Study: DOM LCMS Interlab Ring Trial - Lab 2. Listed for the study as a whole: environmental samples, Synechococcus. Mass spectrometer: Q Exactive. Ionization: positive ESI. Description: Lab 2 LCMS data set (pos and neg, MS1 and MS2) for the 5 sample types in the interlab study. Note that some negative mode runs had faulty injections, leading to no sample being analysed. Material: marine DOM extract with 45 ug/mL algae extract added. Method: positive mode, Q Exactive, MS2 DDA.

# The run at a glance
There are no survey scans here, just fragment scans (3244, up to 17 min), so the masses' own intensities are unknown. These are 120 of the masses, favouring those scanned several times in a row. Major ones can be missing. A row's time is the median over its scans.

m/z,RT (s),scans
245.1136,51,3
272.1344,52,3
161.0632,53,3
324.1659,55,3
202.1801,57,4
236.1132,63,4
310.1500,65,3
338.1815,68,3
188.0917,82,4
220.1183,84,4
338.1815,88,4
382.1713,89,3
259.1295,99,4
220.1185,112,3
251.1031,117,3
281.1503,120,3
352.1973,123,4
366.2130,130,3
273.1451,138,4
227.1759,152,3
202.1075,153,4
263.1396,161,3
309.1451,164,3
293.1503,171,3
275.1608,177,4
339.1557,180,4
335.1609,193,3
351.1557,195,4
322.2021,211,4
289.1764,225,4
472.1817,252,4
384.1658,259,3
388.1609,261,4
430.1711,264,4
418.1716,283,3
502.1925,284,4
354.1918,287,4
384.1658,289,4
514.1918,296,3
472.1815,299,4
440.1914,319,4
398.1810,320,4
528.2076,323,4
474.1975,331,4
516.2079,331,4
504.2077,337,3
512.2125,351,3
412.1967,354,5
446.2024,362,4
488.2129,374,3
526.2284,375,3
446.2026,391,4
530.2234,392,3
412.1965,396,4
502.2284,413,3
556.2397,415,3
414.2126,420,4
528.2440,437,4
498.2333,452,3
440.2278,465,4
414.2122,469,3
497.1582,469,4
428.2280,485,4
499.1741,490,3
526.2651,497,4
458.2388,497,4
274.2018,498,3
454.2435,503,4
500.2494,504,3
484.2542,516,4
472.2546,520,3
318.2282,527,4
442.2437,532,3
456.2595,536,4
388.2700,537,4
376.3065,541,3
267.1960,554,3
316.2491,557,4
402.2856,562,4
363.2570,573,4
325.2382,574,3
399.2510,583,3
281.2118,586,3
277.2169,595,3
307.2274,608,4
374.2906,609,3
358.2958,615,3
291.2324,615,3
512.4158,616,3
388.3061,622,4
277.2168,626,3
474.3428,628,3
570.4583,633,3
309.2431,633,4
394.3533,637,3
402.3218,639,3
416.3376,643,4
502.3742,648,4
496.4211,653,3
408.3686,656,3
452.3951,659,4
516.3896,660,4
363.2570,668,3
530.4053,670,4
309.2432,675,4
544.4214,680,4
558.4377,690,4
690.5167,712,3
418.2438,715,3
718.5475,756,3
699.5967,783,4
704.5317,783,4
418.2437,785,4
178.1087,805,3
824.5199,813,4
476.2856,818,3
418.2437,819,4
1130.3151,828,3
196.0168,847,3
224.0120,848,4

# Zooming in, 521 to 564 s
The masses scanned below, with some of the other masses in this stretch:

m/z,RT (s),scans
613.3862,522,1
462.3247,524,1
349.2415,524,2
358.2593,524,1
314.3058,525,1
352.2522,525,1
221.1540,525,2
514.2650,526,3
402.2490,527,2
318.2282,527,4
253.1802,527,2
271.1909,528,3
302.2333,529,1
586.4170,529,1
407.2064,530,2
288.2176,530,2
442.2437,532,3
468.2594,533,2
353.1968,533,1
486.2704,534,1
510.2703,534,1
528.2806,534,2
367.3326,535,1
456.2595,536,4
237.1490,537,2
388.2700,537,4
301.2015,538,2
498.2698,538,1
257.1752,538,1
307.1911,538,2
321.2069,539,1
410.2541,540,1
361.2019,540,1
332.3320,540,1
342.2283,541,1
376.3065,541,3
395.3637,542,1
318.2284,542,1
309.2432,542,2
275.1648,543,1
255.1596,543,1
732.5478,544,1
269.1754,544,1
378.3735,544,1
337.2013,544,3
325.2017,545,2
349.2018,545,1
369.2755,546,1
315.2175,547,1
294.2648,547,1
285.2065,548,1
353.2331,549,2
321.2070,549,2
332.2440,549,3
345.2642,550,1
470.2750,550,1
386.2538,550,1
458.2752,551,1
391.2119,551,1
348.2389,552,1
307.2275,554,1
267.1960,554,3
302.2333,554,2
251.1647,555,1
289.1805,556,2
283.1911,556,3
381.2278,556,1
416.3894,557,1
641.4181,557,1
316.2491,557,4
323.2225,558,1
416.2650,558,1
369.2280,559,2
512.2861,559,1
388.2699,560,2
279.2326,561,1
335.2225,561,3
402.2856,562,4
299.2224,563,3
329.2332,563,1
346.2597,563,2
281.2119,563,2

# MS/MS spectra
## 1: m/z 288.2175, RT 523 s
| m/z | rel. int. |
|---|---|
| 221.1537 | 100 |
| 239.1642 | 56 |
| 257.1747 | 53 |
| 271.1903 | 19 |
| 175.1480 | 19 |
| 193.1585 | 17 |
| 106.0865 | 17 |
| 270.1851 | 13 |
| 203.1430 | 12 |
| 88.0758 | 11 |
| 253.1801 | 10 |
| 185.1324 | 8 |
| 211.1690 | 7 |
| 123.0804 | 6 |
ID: Composition C15H30NO4+; not identified further. Confidence 1.00.
Peaks:
271.1903: C15H27O4+ (loss of NH3)
257.1747: C14H25O4+ (loss of CH5N)
253.1801: C15H25O3+ (loss of H2O + NH3)
239.1642: C14H23O3+
221.1537: C14H21O2+
211.1690: C13H23O2+ (loss of C2H7NO2)
203.1430: C14H19O+
193.1585: C13H21O+
185.1324: C14H17+
175.1480: C13H19+

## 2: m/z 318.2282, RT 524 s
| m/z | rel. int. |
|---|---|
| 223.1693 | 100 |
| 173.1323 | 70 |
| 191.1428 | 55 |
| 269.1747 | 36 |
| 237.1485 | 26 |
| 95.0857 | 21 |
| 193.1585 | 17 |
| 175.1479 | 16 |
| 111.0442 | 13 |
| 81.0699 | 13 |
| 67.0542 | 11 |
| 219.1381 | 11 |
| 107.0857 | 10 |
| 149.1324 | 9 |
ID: Composition C16H32NO5+; not identified further. Confidence 1.00.
Peaks:
269.1747: C15H25O4+
237.1485: C14H21O3+
223.1693: C14H23O2+
219.1381: C14H19O2+
193.1585: C13H21O+
191.1428: C13H19O+
175.1479: C13H19+
173.1323: C13H17+
149.1324: C11H17+
111.0442: C6H7O2+
107.0857: C8H11+
95.0857: C7H11+
81.0699: C6H9+
67.0542: C5H7+

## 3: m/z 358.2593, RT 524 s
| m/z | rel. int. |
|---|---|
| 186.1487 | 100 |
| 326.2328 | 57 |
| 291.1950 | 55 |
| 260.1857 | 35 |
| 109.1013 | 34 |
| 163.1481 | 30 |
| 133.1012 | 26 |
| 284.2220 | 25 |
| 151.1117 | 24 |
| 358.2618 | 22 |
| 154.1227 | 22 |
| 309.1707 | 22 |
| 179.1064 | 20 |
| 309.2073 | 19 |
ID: Composition C19H36NO5+; not identified further. Confidence 1.00.
Peaks:
358.2618: C19H36NO5+ (precursor)
326.2328: C18H32NO4+ (loss of CH4O)
309.2073: C18H29O4+
291.1950: C18H27O3+
284.2220: C16H30NO3+ (loss of C3H6O2)
260.1857: C13H26NO4+ (loss of C6H10O)
186.1487: C10H20NO2+
179.1064: C11H15O2+
163.1481: C12H19+
154.1227: C9H16NO+
151.1117: C10H15O+
133.1012: C10H13+
109.1013: C8H13+

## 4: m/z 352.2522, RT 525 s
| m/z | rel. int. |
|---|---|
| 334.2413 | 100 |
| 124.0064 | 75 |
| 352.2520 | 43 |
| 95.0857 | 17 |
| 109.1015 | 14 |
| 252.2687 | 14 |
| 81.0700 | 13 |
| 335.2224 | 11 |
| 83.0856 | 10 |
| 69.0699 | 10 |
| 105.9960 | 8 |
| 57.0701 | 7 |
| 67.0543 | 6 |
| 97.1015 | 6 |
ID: Ion C17H38NO4S+, likely [M+H]+ of C17H37NO4S; structure open. Confidence 0.95. Likely class: Organic sulfonic acids and derivatives.
Peaks:
352.2520: C17H38NO4S+ (precursor)
334.2413: C17H36NO3S+ (loss of H2O)
252.2687: C17H34N+
124.0064: C2H6NO3S+
109.1015: C8H13+
105.9960: C2H4NO2S+
97.1015: C7H13+
95.0857: C7H11+
83.0856: C6H11+
81.0700: C6H9+
69.0699: C5H9+
67.0543: C5H7+
57.0701: C4H9+

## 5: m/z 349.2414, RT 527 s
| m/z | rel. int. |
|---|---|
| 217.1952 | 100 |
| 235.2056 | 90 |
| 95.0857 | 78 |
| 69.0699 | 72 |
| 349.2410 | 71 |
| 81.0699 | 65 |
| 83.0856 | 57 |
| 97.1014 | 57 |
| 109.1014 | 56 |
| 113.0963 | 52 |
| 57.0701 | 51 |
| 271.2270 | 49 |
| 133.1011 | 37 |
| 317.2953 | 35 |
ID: Ranked ion formulas (unconfirmed): C18H37O4S+, score 0.85. If right, neutral C18H36O4S, [M+H]+. If C18H37O4S+: fragments: 271.2270 C16H31O3+, 235.2056 C16H27O+, 217.1952 C16H25+, 133.1011 C10H13+, 113.0963 C7H13O+, 109.1014 C8H13+, 97.1014 C7H13+, 95.0857 C7H11+, 83.0856 C6H11+, 81.0699 C6H9+, 69.0699 C5H9+, 57.0701 C4H9+. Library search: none.

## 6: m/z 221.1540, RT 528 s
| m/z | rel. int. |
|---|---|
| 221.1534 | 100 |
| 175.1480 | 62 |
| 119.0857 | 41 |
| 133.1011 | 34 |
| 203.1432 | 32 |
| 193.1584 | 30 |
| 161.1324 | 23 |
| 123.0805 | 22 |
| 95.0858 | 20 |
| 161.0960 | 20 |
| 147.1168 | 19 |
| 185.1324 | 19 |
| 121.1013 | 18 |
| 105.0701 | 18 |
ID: Composition C14H21O2+; not identified further. Confidence 1.00.
Peaks:
221.1534: C14H21O2+ (precursor)
203.1432: C14H19O+ (loss of H2O)
193.1584: C13H21O+ (loss of CO)
185.1324: C14H17+ (loss of 2 H2O)
175.1480: C13H19+ (loss of CH2O2)
161.1324: C12H17+ (loss of C2H4O2)
161.0960: C11H13O+ (loss of C3H8O)
147.1168: C11H15+ (loss of C3H6O2)
133.1011: C10H13+ (loss of C4H8O2)
121.1013: C9H13+
119.0857: C9H11+
105.0701: C8H9+
95.0858: C7H11+

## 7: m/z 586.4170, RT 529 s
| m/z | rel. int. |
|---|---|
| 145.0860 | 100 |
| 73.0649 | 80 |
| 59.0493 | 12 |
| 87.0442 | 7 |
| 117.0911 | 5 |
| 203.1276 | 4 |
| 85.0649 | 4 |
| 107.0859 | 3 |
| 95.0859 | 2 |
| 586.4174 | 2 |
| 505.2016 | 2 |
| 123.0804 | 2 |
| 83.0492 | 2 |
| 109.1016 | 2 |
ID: Ion C28H60NO11+, likely [M+NH4]+ of C28H56O11; structure open. Confidence 0.75.
Peaks:
586.4174: C28H60NO11+ (precursor)
203.1276: C10H19O4+
145.0860: C7H13O3+
117.0911: C6H13O2+
87.0442: C4H7O2+
73.0649: C4H9O+
59.0493: C3H7O+

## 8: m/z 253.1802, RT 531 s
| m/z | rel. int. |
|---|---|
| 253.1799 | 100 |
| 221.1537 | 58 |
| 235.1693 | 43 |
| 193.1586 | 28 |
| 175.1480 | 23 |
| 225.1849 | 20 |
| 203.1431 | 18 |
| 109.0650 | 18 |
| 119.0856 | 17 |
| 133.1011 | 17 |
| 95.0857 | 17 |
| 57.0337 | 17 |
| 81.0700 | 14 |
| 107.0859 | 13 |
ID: Level 3: related to the [M+H]+ ion of Methyl jasmonate, CCC=CCC1C(=O)CCC1CC(=O)OC, with +C2H4 (+28.0313 Da). So [M+H]+ of C15H24O3. Treat the relationship as a lead only.
Peaks:
253.1799: C15H25O3+ (precursor)
235.1693: C15H23O2+ (loss of H2O)
221.1537: C14H21O2+ (loss of CH4O)
203.1431: C14H19O+
193.1586: C13H21O+ (loss of C2H4O2)
175.1480: C13H19+ (loss of C2H6O3)
133.1011: C10H13+
119.0856: C9H11+
109.0650: C7H9O+
107.0859: C8H11+
95.0857: C7H11+
81.0700: C6H9+
57.0337: C3H5O+

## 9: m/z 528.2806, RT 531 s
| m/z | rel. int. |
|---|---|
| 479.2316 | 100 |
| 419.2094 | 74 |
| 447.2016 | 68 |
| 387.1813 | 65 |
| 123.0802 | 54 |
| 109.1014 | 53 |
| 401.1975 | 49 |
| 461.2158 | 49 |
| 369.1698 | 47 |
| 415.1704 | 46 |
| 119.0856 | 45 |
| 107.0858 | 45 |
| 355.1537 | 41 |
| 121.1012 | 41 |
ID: Ion C26H42NO10+, likely [M+NH4]+ of C26H38O10; structure open. Confidence 0.92.
Peaks:
461.2158: C25H33O8+
447.2016: C24H31O8+
401.1975: C23H29O6+
121.1012: C9H13+
119.0856: C9H11+
109.1014: C8H13+
107.0858: C8H11+

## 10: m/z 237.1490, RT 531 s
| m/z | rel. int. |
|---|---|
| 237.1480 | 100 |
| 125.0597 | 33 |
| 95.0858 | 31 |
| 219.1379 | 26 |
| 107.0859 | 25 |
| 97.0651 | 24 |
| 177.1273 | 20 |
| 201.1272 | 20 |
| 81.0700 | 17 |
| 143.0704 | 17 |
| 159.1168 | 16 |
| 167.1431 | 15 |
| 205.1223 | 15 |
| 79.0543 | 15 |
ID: Composition C14H21O3+; not identified further. Possibly formed in the source. Confidence 1.00.
Peaks:
237.1480: C14H21O3+ (precursor)
219.1379: C14H19O2+ (loss of H2O)
205.1223: C13H17O2+ (loss of CH4O)
201.1272: C14H17O+ (loss of 2 H2O)
177.1273: C12H17O+ (loss of C2H4O2)
167.1431: C11H19O+ (loss of C3H2O2)
159.1168: C12H15+ (loss of C2H6O3)
143.0704: C7H11O3+ (loss of C7H10)
125.0597: C7H9O2+
107.0859: C8H11+
97.0651: C6H9O+
95.0858: C7H11+
81.0700: C6H9+
79.0543: C6H7+

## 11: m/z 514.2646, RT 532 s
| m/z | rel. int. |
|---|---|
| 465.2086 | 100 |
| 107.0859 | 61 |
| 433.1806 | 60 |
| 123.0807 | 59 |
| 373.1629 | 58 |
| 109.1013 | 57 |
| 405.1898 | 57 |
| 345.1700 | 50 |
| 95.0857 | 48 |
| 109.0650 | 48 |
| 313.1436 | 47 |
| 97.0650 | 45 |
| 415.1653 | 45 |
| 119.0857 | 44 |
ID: Ion C25H40NO10+, likely [M+NH4]+ of C25H36O10; structure open. Confidence 0.85.
Peaks:
405.1898: C22H29O7+
119.0857: C9H11+
109.1013: C8H13+
109.0650: C7H9O+
107.0859: C8H11+
97.0650: C6H9O+
95.0857: C7H11+

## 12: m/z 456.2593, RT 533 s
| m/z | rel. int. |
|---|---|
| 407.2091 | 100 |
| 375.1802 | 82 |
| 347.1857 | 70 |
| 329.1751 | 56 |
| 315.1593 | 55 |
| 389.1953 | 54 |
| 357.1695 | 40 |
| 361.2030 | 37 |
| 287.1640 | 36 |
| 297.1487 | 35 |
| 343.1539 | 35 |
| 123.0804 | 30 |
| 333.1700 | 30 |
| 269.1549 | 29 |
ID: Composition C23H38NO8+; not identified further. Confidence 0.98.
Peaks:
389.1953: C22H29O6+
375.1802: C21H27O6+
357.1695: C21H25O5+
347.1857: C20H27O5+
343.1539: C20H23O5+
329.1751: C20H25O4+

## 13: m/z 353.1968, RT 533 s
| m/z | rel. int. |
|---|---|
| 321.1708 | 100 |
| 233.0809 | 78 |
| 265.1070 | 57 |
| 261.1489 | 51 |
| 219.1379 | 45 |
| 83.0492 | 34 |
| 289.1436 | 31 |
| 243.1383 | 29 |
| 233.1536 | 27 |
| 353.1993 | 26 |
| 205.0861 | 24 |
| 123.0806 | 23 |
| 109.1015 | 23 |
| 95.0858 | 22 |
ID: Ion C19H29O6+, likely [M+H]+ of C19H28O6; structure open. Confidence 0.92.
Peaks:
353.1993: C19H29O6+ (precursor)
321.1708: C18H25O5+ (loss of CH4O)
289.1436: C17H21O4+
265.1070: C14H17O5+ (loss of C5H12O)
261.1489: C16H21O3+ (loss of C3H8O3)
243.1383: C16H19O2+
233.1536: C15H21O2+
219.1379: C14H19O2+
205.0861: C12H13O3+
109.1015: C8H13+
95.0858: C7H11+
83.0492: C5H7O+

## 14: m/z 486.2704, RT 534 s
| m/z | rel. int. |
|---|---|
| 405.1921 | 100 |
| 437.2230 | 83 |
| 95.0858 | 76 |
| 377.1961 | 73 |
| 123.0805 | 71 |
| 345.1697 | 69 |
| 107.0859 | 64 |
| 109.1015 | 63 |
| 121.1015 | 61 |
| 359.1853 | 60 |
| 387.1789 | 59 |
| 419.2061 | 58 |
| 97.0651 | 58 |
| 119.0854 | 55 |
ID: Tentative composition C24H40NO9+. Confidence 0.59.
Peaks:
419.2061: C23H31O7+
405.1921: C22H29O7+
387.1789: C22H27O6+
377.1961: C21H29O6+
359.1853: C21H27O5+
121.1015: C9H13+
119.0854: C9H11+
109.1015: C8H13+
107.0859: C8H11+
97.0651: C6H9O+
95.0858: C7H11+

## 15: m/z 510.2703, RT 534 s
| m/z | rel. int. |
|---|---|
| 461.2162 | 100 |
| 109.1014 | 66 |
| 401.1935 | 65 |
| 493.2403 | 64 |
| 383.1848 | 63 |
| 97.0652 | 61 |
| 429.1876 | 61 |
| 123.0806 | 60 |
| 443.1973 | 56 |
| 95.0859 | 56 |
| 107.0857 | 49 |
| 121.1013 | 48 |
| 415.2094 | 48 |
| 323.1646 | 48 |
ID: Composition C26H40NO9+; not identified further. Another ion of the same compound would help confirm this. Confidence 0.92.
Peaks:
461.2162: C25H33O8+
383.1848: C23H27O5+
121.1013: C9H13+
109.1014: C8H13+
107.0857: C8H11+
97.0652: C6H9O+
95.0859: C7H11+

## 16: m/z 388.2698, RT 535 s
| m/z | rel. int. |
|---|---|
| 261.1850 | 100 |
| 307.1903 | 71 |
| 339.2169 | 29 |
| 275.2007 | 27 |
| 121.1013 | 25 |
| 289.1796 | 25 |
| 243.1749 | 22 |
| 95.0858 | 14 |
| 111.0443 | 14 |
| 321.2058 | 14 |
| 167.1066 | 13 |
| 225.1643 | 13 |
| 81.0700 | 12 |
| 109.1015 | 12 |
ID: Ion C20H38NO6+, likely [M+NH4]+ of C20H34O6; structure open. Confidence 0.98.
Peaks:
339.2169: C19H31O5+
321.2058: C19H29O4+
307.1903: C18H27O4+
289.1796: C18H25O3+
275.2007: C18H27O2+
261.1850: C17H25O2+
243.1749: C17H23O+
225.1643: C17H21+
167.1066: C10H15O2+
121.1013: C9H13+
111.0443: C6H7O2+
109.1015: C8H13+
95.0858: C7H11+
81.0700: C6H9+

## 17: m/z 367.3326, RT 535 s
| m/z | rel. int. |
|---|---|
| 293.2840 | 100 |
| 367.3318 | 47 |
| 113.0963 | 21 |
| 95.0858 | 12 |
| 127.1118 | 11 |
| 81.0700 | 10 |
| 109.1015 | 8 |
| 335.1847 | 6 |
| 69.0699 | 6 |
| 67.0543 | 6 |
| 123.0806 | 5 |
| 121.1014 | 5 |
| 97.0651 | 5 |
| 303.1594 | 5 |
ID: Tentative composition C22H43N2O2+. The call may need more than this one scan. Confidence 0.61.
Peaks:
367.3318: C22H43N2O2+ (precursor)
293.2840: C20H37O+ (loss of C2H6N2O)
127.1118: C8H15O+
121.1014: C9H13+
113.0963: C7H13O+
109.1015: C8H13+
97.0651: C6H9O+
95.0858: C7H11+
81.0700: C6H9+
69.0699: C5H9+
67.0543: C5H7+

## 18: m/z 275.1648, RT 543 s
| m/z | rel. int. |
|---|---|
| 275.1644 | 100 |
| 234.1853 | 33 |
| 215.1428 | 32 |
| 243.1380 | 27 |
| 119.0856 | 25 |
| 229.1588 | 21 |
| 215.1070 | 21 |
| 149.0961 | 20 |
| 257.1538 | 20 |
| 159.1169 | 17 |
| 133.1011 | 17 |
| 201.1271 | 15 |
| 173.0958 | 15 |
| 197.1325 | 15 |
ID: Composition C17H23O3+; not identified further. Confidence 1.00.
Peaks:
275.1644: C17H23O3+ (precursor)
257.1538: C17H21O2+ (loss of H2O)
243.1380: C16H19O2+ (loss of CH4O)
229.1588: C16H21O+ (loss of CH2O2)
215.1428: C15H19O+ (loss of C2H4O2)
215.1070: C14H15O2+ (loss of C3H8O)
201.1271: C14H17O+ (loss of C3H6O2)
197.1325: C15H17+ (loss of C2H6O3)
173.0958: C12H13O+
159.1169: C12H15+
149.0961: C10H13O+
133.1011: C10H13+
119.0856: C9H11+

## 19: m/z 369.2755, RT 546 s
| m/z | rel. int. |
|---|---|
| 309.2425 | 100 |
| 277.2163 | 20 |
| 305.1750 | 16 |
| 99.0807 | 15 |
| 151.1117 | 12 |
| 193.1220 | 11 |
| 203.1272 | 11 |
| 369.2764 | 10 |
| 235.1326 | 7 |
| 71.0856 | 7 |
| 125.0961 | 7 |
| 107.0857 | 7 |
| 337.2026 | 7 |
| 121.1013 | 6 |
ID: Fragments with one fitting formula: 151.1117 C10H15O+, 125.0961 C8H13O+, 121.1013 C9H13+, 107.0857 C8H11+, 99.0807 C6H11O+, 71.0856 C5H11+. No confident formula. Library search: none.

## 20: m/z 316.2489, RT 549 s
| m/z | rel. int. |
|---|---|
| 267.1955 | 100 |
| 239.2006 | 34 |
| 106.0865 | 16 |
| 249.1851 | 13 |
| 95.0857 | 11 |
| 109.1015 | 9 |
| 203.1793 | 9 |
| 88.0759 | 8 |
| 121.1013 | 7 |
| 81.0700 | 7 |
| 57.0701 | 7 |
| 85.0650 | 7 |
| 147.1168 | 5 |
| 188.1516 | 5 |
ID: Composition C17H34NO4+; not identified further. Confidence 1.00.
Peaks:
267.1955: C16H27O3+
249.1851: C16H25O2+
239.2006: C15H27O2+ (loss of C2H7NO2)
203.1793: C15H23+
147.1168: C11H15+
121.1013: C9H13+
109.1015: C8H13+
95.0857: C7H11+
85.0650: C5H9O+
81.0700: C6H9+
57.0701: C4H9+

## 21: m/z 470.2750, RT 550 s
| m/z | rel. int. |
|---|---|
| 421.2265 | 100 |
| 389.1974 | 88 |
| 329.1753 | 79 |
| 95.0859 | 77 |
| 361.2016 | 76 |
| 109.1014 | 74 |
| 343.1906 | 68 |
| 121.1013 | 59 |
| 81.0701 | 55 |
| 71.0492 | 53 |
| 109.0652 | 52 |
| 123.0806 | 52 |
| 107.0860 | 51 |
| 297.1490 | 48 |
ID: Tentative composition C22H41NNaO8+. Another ion of the same compound would help confirm this. Confidence 0.57.
Peaks:
361.2016: C21H29O5+
343.1906: C21H27O4+
329.1753: C20H25O4+
121.1013: C9H13+
109.1014: C8H13+
109.0652: C7H9O+
107.0860: C8H11+
95.0859: C7H11+
81.0701: C6H9+
71.0492: C4H7O+

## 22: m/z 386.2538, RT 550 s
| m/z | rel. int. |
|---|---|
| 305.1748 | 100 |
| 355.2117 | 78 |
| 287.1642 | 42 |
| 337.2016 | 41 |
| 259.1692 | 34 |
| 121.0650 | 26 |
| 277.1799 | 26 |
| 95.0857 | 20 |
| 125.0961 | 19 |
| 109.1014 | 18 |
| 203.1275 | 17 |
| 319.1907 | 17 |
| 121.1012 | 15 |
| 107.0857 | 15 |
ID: Composition C20H36NO6+; not identified further. Confidence 1.00.
Peaks:
355.2117: C19H31O6+ (loss of CH5N)
337.2016: C19H29O5+
319.1907: C19H27O4+
305.1748: C18H25O4+
287.1642: C18H23O3+
277.1799: C17H25O3+
259.1692: C17H23O2+
203.1275: C10H19O4+
125.0961: C8H13O+
121.1012: C9H13+
121.0650: C8H9O+
109.1014: C8H13+
107.0857: C8H11+
95.0857: C7H11+

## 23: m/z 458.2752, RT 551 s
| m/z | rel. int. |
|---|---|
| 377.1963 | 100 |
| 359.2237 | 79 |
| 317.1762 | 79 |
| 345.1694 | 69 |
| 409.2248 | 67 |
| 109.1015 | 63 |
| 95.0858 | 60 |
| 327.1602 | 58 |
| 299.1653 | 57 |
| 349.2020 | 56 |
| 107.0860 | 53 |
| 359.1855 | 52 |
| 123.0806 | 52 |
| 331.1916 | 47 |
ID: Tentative composition C23H40NO8+. Confidence 0.76.
Peaks:
377.1963: C21H29O6+
359.1855: C21H27O5+
349.2020: C20H29O5+
345.1694: C20H25O5+
331.1916: C20H27O4+
327.1602: C20H23O4+
109.1015: C8H13+
107.0860: C8H11+
95.0858: C7H11+

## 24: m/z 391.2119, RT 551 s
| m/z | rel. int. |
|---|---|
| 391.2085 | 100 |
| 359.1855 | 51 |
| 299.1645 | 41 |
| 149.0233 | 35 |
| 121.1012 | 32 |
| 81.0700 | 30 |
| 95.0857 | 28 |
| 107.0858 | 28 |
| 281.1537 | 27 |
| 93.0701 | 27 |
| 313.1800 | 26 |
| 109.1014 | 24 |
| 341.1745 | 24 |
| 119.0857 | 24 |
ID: Mass differences fit CH4O to 359.1855. Ranked ion formulas (unconfirmed): C22H31O6+, score 0.86. If C22H31O6+: peaks explained: 359.1855 C21H27O5+, 341.1745 C21H25O4+, 313.1800 C20H25O3+, 299.1645 C19H23O3+, 281.1537 C19H21O2+, 149.0233 C8H5O3+, 121.1012 C9H13+, 119.0857 C9H11+, 109.1014 C8H13+, 107.0858 C8H11+, 95.0857 C7H11+, 93.0701 C7H9+, 81.0700 C6H9+. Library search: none.

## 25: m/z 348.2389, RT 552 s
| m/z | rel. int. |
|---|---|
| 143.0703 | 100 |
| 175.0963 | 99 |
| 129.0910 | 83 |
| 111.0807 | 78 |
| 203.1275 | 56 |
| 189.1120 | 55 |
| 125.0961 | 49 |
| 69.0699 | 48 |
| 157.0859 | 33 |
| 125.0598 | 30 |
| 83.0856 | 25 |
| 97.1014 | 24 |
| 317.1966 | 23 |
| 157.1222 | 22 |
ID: Ion C17H34NO6+, likely [M+NH4]+ of C17H30O6; structure open. Confidence 0.74.
Peaks:
317.1966: C16H29O6+ (loss of CH5N)
203.1275: C10H19O4+
189.1120: C9H17O4+
175.0963: C8H15O4+
157.1222: C9H17O2+
157.0859: C8H13O3+
143.0703: C7H11O3+
129.0910: C7H13O2+
125.0961: C8H13O+
125.0598: C7H9O2+
111.0807: C7H11O+
97.1014: C7H13+
83.0856: C6H11+
69.0699: C5H9+

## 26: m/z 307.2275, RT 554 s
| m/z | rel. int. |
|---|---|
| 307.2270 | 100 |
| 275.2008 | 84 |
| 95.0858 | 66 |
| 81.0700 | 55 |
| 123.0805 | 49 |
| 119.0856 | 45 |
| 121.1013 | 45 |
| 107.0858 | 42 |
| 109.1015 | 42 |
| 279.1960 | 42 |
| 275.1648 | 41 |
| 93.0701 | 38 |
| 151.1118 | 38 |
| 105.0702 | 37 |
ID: Composition C19H31O3+; not identified further. Confidence 1.00.
Peaks:
307.2270: C19H31O3+ (precursor)
279.1960: C17H27O3+ (loss of C2H4)
275.2008: C18H27O2+ (loss of CH4O)
151.1118: C10H15O+
121.1013: C9H13+
119.0856: C9H11+
109.1015: C8H13+
107.0858: C8H11+
105.0702: C8H9+
95.0858: C7H11+
93.0701: C7H9+
81.0700: C6H9+

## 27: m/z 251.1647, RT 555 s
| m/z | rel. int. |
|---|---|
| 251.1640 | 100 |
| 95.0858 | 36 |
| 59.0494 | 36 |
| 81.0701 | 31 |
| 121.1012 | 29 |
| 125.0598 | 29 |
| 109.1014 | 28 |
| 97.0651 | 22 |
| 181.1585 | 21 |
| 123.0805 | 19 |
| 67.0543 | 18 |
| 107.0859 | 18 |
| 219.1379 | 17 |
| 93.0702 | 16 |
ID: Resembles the [M+H-H2O]+ spectrum of 2-Methyl-6-methylidene-9-propan-2-yl-11-oxatricyclo[6.2.1.01,5]undecan-8-ol (C=C1CC2(O)OC3(CC2C(C)C)C(C)CCC13, m/z 219.1743); the precursor differs by +O2. That gives C15H23O3+. The link is tentative.
Peaks:
251.1640: C15H23O3+ (precursor)
125.0598: C7H9O2+
121.1012: C9H13+
109.1014: C8H13+
107.0859: C8H11+
97.0651: C6H9O+
95.0858: C7H11+
93.0702: C7H9+
81.0701: C6H9+
67.0543: C5H7+

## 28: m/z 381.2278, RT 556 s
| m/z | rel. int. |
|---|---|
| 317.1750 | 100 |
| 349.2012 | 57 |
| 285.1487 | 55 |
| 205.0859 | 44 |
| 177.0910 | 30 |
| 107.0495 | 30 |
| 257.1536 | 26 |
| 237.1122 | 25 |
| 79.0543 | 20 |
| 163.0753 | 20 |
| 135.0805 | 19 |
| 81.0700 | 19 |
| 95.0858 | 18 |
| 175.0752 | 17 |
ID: Tentative composition C21H33O6+. Confidence 0.85.
Peaks:
349.2012: C20H29O5+ (loss of CH4O)
317.1750: C19H25O4+
285.1487: C18H21O3+
237.1122: C13H17O4+
205.0859: C12H13O3+
177.0910: C11H13O2+
175.0752: C11H11O2+
163.0753: C10H11O2+
135.0805: C9H11O+
107.0495: C7H7O+
95.0858: C7H11+
81.0700: C6H9+
79.0543: C6H7+

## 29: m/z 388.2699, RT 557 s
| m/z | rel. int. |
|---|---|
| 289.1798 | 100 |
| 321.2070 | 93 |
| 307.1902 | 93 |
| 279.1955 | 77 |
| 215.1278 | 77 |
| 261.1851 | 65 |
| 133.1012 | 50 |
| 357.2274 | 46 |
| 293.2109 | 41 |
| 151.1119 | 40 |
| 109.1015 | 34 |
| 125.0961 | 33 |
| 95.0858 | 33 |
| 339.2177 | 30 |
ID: Composition C20H38NO6+; not identified further. Confidence 1.00.
Peaks:
357.2274: C19H33O6+ (loss of CH5N)
339.2177: C19H31O5+
321.2070: C19H29O4+
307.1902: C18H27O4+
293.2109: C18H29O3+
289.1798: C18H25O3+
279.1955: C17H27O3+
261.1851: C17H25O2+
215.1278: C11H19O4+
151.1119: C10H15O+
133.1012: C10H13+
125.0961: C8H13O+
109.1015: C8H13+
95.0858: C7H11+

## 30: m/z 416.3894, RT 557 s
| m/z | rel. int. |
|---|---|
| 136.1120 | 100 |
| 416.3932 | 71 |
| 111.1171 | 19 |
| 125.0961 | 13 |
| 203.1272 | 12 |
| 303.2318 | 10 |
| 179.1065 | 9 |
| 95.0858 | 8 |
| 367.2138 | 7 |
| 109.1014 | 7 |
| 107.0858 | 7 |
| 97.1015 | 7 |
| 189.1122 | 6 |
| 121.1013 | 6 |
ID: Fragments with one fitting formula: 136.1120 C9H14N+, 125.0961 C8H13O+, 121.1013 C9H13+, 111.1171 C8H15+, 109.1014 C8H13+, 107.0858 C8H11+, 97.1015 C7H13+, 95.0858 C7H11+. Ranked ion formulas (unconfirmed): C28H50NO+, score 0.41. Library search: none.

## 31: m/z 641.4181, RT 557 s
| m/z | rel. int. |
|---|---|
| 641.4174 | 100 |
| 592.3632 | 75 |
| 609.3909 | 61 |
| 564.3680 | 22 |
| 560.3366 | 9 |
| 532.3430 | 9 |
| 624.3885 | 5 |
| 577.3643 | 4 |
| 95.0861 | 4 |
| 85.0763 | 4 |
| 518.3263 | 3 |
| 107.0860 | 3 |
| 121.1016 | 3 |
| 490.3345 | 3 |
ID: Mass differences fit CH4O to 609.3909. Fragments with one fitting formula: 95.0861 C7H11+, 85.0763 C4H9N2+. Ranked ion formulas (unconfirmed): C37H57N2O7+, score 0.28. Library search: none.

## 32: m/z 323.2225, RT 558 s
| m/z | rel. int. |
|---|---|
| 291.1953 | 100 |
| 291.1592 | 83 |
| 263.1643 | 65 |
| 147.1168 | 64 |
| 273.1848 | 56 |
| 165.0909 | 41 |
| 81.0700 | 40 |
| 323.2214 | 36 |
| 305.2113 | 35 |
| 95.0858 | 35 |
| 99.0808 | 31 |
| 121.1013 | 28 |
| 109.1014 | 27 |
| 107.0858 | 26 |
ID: Composition C19H31O4+; not identified further. Confidence 1.00.
Peaks:
323.2214: C19H31O4+ (precursor)
305.2113: C19H29O3+ (loss of H2O)
291.1953: C18H27O3+ (loss of CH4O)
273.1848: C18H25O2+
263.1643: C16H23O3+ (loss of C3H8O)
165.0909: C10H13O2+
147.1168: C11H15+
121.1013: C9H13+
109.1014: C8H13+
107.0858: C8H11+
99.0808: C6H11O+
95.0858: C7H11+
81.0700: C6H9+

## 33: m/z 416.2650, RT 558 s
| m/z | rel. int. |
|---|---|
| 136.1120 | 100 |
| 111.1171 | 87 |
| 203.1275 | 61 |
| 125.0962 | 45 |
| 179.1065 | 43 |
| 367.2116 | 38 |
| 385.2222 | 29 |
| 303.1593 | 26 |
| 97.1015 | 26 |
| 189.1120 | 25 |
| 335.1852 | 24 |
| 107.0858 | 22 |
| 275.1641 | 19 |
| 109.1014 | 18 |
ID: Tentative composition C21H38NO7+. Confidence 0.80.
Peaks:
385.2222: C20H33O7+ (loss of CH5N)
367.2116: C20H31O6+
335.1852: C19H27O5+
303.1593: C18H23O4+
203.1275: C10H19O4+
189.1120: C9H17O4+
179.1065: C11H15O2+
125.0962: C8H13O+
111.1171: C8H15+
109.1014: C8H13+
107.0858: C8H11+
97.1015: C7H13+

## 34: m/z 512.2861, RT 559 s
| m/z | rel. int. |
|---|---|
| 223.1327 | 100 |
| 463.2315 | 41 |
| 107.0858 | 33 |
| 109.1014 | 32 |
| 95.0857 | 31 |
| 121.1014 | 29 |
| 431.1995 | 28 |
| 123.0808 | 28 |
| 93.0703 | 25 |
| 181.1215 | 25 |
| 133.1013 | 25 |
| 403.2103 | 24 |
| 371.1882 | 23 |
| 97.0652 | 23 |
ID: Tentative composition C26H42NO9+. Confidence 0.57.
Peaks:
463.2315: C25H35O8+
403.2103: C23H31O6+
223.1327: C13H19O3+
181.1215: C11H17O2+
133.1013: C10H13+
121.1014: C9H13+
109.1014: C8H13+
107.0858: C8H11+
97.0652: C6H9O+
95.0857: C7H11+
93.0703: C7H9+

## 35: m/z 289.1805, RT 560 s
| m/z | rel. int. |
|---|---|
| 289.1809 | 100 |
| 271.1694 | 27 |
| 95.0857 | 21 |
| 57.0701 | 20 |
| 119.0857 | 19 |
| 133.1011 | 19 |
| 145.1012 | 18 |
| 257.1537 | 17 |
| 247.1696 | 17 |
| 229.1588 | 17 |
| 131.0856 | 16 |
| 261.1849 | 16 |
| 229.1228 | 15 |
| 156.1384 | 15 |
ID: Composition C18H25O3+; not identified further. Confidence 0.99.
Peaks:
289.1809: C18H25O3+ (precursor)
271.1694: C18H23O2+ (loss of H2O)
261.1849: C17H25O2+ (loss of CO)
257.1537: C17H21O2+ (loss of CH4O)
247.1696: C16H23O2+ (loss of C2H2O)
229.1588: C16H21O+ (loss of C2H4O2)
229.1228: C15H17O2+ (loss of C3H8O)
145.1012: C11H13+
133.1011: C10H13+
131.0856: C10H11+
119.0857: C9H11+
95.0857: C7H11+
57.0701: C4H9+

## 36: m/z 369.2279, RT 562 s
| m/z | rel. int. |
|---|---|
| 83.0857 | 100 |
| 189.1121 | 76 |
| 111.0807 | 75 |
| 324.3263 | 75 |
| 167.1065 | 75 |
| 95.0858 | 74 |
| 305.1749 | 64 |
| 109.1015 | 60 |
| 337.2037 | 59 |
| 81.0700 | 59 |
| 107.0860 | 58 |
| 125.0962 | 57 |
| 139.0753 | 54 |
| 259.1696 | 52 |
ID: Composition C20H33O6+; not identified further. Confidence 0.96.
Peaks:
305.1749: C18H25O4+
259.1696: C17H23O2+
189.1121: C9H17O4+
167.1065: C10H15O2+
139.0753: C8H11O2+
125.0962: C8H13O+
111.0807: C7H11O+
109.1015: C8H13+
107.0860: C8H11+
95.0858: C7H11+
83.0857: C6H11+
81.0700: C6H9+

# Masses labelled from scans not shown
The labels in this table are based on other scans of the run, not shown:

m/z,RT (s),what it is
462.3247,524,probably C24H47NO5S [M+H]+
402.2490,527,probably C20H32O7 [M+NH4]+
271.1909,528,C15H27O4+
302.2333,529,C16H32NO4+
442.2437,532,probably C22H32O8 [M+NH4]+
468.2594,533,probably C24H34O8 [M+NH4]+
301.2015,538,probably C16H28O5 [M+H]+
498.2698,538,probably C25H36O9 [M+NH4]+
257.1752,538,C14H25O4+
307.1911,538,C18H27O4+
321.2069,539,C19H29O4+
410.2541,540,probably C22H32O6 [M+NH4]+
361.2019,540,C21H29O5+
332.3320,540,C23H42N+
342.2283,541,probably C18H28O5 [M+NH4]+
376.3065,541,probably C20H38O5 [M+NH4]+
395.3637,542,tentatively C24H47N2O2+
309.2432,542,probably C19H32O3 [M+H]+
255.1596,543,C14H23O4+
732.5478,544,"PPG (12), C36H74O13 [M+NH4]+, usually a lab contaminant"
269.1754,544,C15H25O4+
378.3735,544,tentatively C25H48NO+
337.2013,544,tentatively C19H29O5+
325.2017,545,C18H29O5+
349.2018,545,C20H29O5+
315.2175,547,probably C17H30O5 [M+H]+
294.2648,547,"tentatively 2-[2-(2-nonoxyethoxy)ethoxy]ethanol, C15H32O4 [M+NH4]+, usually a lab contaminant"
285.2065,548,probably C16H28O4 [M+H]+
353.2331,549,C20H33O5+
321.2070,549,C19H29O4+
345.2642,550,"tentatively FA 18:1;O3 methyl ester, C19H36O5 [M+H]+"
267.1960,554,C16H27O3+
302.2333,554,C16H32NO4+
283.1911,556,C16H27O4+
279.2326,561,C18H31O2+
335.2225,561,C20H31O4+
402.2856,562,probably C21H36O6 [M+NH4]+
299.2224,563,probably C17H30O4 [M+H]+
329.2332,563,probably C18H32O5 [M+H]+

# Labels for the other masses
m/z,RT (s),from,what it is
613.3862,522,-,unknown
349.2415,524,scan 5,unknown
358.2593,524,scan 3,C19H36NO5+
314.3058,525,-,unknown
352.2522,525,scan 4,probably C17H37NO4S [M+H]+
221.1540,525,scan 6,C14H21O2+
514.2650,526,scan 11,probably C25H36O10 [M+NH4]+
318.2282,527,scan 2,C16H32NO5+
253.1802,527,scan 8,probably C15H24O3 [M+H]+
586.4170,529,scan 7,probably C28H56O11 [M+NH4]+
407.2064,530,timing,probably [M+H-H2O]+ of the molecule that gives 442.2437 (C22H32O8)
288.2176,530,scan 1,C15H30NO4+
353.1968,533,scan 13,probably C19H28O6 [M+H]+
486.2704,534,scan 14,tentatively C24H40NO9+
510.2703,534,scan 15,probably C26H40NO9+
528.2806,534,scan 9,probably C26H38O10 [M+NH4]+
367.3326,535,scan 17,tentatively C22H43N2O2+
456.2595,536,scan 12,C23H38NO8+
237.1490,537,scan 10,C14H21O3+
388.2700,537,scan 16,probably C20H34O6 [M+NH4]+
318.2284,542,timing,probably [M+NH4]+ of the molecule that gives 301.2015 (C16H28O5)
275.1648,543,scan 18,C17H23O3+
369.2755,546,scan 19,unknown
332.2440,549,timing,probably [M+NH4]+ of the molecule that gives 315.2175 (C17H30O5)
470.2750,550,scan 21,tentatively C22H41NNaO8+
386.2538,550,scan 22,C20H36NO6+
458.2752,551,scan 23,tentatively C23H40NO8+
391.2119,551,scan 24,unknown
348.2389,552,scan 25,probably C17H30O6 [M+NH4]+
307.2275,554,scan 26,C19H31O3+
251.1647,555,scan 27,C15H23O3+
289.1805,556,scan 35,C18H25O3+
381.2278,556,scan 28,tentatively C21H33O6+
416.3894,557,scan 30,unknown
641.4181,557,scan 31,unknown
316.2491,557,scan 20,C17H34NO4+
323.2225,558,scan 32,C19H31O4+
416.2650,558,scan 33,tentatively C21H38NO7+
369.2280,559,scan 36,C20H33O6+
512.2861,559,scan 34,tentatively C26H42NO9+
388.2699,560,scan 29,C20H38NO6+
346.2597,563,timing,probably [M+NH4]+ of the molecule that gives 329.2332 (C18H32O5)
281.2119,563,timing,probably [M+H-H2O]+ of the molecule that gives 299.2224 (C17H30O4)

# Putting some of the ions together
- At 532 s, 2 masses probably come from one molecule, C22H32O8: 442.2437 [M+NH4]+ and 407.2064 [M+H-H2O]+.
- At 538 s, 2 masses probably come from one molecule, C16H28O5: 301.2015 [M+H]+ and 318.2284 [M+NH4]+.
- At 547 s, 2 masses probably come from one molecule, C17H30O5: 315.2175 [M+H]+ and 332.2440 [M+NH4]+.
- At 563 s, 2 masses probably come from one molecule, C17H30O4: 299.2224 [M+H]+ and 281.2119 [M+H-H2O]+.
- At 563 s, 2 masses probably come from one molecule, C18H32O5: 329.2332 [M+H]+ and 346.2597 [M+NH4]+.